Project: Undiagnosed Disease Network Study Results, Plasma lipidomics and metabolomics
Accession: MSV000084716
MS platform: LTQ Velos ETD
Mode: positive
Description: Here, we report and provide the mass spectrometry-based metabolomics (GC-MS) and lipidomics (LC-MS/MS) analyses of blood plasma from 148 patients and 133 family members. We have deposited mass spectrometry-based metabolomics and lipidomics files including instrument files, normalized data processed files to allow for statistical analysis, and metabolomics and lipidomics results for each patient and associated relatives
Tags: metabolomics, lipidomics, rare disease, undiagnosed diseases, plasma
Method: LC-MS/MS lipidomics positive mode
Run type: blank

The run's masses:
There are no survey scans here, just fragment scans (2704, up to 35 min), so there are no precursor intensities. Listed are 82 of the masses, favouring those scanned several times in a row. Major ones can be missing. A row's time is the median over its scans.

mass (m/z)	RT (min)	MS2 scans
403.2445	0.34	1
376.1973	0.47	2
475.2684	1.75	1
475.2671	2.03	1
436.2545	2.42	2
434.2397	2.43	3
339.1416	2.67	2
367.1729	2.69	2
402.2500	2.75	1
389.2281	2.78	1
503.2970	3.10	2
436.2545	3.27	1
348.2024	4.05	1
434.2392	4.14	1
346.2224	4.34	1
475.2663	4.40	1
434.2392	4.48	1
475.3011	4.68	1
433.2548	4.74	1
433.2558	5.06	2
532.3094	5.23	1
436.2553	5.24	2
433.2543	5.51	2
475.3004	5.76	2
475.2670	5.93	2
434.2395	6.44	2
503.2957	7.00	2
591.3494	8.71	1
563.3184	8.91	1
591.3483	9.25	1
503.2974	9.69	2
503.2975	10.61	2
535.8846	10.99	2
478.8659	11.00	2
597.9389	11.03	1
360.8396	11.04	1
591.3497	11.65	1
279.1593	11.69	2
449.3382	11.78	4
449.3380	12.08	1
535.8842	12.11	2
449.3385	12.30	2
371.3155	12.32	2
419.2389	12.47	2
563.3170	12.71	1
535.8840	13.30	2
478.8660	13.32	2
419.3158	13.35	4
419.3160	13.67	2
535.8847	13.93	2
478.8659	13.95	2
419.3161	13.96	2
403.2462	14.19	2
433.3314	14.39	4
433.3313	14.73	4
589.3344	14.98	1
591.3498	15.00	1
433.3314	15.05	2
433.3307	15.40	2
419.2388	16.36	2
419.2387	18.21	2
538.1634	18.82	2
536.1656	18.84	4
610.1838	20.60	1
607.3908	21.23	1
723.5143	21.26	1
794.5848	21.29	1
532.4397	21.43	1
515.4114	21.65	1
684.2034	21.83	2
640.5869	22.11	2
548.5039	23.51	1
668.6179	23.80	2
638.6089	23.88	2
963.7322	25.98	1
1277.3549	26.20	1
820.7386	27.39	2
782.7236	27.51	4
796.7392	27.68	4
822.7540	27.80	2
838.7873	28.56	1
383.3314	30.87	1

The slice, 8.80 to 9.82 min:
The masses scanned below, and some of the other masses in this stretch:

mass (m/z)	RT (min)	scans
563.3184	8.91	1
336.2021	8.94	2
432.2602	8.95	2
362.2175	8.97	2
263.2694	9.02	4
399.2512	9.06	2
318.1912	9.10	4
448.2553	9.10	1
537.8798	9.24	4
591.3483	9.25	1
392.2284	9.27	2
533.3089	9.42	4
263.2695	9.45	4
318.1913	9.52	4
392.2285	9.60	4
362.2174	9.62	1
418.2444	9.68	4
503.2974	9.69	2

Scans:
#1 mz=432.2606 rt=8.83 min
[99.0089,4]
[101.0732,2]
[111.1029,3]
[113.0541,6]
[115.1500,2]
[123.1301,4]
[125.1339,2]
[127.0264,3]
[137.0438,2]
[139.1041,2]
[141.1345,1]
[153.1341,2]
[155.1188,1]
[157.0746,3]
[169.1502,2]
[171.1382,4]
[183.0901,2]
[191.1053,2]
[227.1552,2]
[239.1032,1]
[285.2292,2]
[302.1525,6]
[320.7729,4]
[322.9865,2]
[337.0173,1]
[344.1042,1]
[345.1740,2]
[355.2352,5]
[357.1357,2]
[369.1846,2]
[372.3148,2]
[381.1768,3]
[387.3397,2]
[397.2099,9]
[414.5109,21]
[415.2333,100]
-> Best ion formula, uncertain: C22H34N5O4+. (p = 0.58).
Peak formulas, by exact mass:
  355.2352 C17H31N4O4+ (loss of C5H3N)
  415.2333 C22H31N4O4+ (loss of NH3)

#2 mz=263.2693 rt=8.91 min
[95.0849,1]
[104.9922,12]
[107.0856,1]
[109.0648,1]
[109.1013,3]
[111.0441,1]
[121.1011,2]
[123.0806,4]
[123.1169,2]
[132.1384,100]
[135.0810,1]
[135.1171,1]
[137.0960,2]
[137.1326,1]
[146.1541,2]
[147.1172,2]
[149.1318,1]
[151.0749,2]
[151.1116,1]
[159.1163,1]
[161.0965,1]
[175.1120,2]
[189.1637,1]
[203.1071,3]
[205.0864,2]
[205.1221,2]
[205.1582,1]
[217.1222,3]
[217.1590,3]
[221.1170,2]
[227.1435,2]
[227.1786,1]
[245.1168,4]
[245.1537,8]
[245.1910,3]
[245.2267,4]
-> Best ion formula, uncertain: C14H35N2O2+. (p = 0.74).
Peak formulas, by exact mass:
  132.1384 C7H18NO+

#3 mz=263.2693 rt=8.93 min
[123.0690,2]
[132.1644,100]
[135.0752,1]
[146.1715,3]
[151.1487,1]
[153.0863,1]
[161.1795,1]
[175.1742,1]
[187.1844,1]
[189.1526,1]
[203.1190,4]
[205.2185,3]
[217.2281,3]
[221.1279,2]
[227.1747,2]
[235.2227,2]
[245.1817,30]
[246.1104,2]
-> Best ion formula, uncertain: C14H35N2O2+. A better scan would help confirm this. Some main peaks are unassigned, so the spectrum may be mixed.

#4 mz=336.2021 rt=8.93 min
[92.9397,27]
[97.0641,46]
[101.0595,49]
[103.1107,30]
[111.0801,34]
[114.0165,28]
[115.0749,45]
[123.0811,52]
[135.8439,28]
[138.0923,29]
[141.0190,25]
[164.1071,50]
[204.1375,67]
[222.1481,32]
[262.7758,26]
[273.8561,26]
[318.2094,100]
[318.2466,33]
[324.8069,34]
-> The ion is C15H30NO7+. This ion alone may not settle the call. (p = 0.91).
Peak formulas, by exact mass:
  97.0641 C6H9O+
  101.0595 C5H9O2+
  111.0801 C7H11O+
  115.0749 C6H11O2+
  123.0811 C8H11O+
  138.0923 C8H12NO+
  141.0190 C6H5O4+
  164.1071 C10H14NO+
  204.1375 C13H18NO+
  222.1481 C13H20NO2+

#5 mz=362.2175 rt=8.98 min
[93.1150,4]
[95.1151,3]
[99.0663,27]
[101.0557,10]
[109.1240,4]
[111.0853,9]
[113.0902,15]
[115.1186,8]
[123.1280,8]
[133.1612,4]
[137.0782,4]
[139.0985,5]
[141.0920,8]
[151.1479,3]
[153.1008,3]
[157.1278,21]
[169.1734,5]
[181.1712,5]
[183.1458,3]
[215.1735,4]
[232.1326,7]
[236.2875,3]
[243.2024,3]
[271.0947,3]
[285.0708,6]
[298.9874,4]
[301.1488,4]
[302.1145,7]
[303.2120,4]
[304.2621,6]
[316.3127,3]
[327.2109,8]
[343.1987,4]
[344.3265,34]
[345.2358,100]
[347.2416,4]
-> The ion is C17H32NO7+. A better scan would help confirm this.

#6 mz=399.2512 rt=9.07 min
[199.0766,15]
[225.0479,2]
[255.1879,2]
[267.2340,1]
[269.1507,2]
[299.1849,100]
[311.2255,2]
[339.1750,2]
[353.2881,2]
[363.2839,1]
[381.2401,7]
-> The ion is C18H40O7P+. A better scan would help confirm this.

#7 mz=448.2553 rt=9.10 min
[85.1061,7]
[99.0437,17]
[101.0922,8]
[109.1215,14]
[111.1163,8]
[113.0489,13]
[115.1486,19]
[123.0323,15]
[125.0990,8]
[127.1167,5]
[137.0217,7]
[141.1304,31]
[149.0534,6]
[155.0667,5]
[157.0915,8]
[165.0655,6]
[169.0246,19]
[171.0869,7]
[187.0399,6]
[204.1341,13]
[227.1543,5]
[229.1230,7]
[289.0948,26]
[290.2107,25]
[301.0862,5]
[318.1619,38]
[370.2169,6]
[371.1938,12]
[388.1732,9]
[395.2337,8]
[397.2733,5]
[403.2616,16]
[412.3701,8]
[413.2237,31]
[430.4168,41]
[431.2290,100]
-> Losses from the precursor: NH3 to 431.2290. Fragments with one fitting formula: 169.0246 C6H5N2O4+, 115.1486 C8H19+, 111.1163 C8H15+.

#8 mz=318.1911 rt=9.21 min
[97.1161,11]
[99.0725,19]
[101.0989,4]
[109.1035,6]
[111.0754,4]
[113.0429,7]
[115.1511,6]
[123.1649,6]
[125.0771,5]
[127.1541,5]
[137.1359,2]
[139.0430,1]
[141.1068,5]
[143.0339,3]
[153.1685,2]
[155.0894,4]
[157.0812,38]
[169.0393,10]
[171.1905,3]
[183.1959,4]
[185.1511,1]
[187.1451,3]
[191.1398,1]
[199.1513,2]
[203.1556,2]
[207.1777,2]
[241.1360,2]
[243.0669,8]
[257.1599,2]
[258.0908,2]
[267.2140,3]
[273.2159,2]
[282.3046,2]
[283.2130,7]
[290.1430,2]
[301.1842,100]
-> The ion is C15H28NO6+. A better scan would help confirm this. Some main peaks are unassigned, so the spectrum may be mixed.

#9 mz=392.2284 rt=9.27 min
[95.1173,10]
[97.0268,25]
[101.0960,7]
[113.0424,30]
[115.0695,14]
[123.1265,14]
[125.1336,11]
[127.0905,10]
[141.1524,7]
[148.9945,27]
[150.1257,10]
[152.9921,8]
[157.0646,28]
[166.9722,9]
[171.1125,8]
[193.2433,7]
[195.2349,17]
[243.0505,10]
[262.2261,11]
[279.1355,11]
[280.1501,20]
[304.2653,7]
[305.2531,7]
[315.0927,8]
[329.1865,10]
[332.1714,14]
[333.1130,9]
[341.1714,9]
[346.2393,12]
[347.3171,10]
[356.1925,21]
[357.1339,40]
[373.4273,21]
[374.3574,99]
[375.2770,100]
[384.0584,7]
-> Best ion formula, uncertain: C18H34NO8+. A better scan would help confirm this.

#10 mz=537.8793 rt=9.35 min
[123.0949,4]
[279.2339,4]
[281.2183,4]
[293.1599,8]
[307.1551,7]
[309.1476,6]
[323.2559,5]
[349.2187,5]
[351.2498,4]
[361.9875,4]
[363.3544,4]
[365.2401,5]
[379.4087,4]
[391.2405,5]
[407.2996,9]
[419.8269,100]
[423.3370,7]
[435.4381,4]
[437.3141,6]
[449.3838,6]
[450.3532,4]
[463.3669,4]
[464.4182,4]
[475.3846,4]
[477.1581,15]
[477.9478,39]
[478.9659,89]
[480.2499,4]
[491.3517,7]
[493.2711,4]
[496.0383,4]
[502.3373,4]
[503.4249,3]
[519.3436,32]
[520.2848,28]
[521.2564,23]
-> Likely inorganic or metal-containing ion. A better scan would help confirm this. (p = 0.74)

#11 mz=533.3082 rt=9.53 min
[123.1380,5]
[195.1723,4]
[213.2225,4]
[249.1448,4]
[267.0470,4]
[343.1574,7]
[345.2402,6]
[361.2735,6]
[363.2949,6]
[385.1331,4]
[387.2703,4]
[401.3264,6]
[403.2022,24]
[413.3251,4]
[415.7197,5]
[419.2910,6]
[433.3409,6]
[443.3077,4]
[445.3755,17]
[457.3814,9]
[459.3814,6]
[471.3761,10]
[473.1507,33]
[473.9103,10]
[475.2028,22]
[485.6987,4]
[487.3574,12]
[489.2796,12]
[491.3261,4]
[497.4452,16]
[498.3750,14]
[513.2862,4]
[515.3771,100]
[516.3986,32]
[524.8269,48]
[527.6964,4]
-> Best ion formula, uncertain: C28H46NaO8+. A better scan would help confirm this.

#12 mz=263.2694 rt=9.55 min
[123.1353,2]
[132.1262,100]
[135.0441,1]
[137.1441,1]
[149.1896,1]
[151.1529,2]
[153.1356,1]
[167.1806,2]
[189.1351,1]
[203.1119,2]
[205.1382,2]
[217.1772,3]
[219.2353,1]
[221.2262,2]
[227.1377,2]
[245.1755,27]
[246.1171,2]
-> Best ion formula, uncertain: C14H35N2O2+. A better scan would help confirm this. (p = 0.73)

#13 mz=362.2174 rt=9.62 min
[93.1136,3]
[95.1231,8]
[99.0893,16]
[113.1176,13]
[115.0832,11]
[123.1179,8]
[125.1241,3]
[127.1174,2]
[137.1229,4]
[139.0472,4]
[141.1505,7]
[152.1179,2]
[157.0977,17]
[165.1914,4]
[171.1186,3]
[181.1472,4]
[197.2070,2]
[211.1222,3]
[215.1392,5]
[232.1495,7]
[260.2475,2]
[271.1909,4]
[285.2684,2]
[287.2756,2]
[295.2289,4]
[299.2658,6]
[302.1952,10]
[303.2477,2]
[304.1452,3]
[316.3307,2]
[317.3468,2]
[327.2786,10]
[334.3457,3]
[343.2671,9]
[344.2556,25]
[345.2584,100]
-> The ion is C17H32NO7+. A better scan would help confirm this.

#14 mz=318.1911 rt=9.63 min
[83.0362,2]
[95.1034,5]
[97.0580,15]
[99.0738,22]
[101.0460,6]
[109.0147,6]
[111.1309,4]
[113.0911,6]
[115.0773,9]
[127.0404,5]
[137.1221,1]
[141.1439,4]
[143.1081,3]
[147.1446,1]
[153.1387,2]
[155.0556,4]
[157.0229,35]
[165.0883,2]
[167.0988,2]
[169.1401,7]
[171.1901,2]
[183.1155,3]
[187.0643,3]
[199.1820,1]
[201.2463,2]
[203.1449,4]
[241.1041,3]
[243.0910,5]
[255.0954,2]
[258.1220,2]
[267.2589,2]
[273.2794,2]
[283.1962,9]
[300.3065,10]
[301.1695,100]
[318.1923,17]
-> Best ion formula, uncertain: C15H28NO6+. A better scan would help confirm this. Some main peaks are unassigned, so the spectrum may be mixed.

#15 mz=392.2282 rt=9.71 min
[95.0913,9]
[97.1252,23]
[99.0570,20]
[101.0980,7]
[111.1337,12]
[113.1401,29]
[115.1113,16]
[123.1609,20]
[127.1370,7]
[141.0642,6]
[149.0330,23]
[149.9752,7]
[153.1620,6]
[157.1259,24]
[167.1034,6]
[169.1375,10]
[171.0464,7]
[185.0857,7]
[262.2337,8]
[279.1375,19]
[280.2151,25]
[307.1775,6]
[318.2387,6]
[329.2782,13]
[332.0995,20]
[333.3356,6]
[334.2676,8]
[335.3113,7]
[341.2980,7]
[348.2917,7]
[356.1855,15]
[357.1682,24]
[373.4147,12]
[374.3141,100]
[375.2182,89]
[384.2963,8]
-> Best ion formula, uncertain: C18H34NO8+. A better scan would help confirm this.

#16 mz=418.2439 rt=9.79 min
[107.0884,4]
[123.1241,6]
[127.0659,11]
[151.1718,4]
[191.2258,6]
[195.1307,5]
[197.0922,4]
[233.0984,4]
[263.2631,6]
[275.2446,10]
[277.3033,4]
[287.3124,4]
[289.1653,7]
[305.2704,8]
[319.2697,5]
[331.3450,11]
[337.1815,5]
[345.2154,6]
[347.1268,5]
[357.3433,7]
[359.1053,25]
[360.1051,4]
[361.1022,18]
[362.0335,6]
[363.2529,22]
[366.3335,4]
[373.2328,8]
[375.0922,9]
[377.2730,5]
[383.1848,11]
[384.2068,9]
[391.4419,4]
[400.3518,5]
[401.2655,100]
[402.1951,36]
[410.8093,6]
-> Best ion formula, uncertain: C20H36NO8+. A better scan would help confirm this. Some main peaks are unassigned, so the spectrum may be mixed.

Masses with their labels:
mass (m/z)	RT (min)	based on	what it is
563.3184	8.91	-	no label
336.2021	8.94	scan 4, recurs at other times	probably C15H30NO7+ (perhaps background, or a peak's tail)
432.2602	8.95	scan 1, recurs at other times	tentatively C22H34N5O4+ (perhaps background, or a peak's tail)
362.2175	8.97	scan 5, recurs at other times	probably C17H32NO7+ (perhaps background, or a peak's tail)
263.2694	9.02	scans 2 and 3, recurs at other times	tentatively C14H35N2O2+ (perhaps background, or a peak's tail)
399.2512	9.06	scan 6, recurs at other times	probably C18H40O7P+ (perhaps background, or a peak's tail)
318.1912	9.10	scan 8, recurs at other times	probably C15H28NO6+ (the spectrum may be mixed) (perhaps background, or a peak's tail)
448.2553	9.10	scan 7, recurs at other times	no label (perhaps background, or a peak's tail)
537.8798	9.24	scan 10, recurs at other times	probably an inorganic or metal-containing ion (perhaps background, or a peak's tail)
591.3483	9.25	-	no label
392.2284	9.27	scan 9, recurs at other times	tentatively C18H34NO8+ (perhaps background, or a peak's tail)
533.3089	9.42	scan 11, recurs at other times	tentatively C28H46NaO8+ (perhaps background, or a peak's tail)
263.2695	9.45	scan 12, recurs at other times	tentatively C14H35N2O2+ (perhaps background, or a peak's tail)
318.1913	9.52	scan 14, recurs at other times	tentatively C15H28NO6+ (the spectrum may be mixed) (perhaps background, or a peak's tail)
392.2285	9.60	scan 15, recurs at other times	tentatively C18H34NO8+ (perhaps background, or a peak's tail)
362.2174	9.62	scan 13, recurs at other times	probably C17H32NO7+ (perhaps background, or a peak's tail)
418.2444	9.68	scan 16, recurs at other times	tentatively C20H36NO8+ (the spectrum may be mixed) (perhaps background, or a peak's tail)
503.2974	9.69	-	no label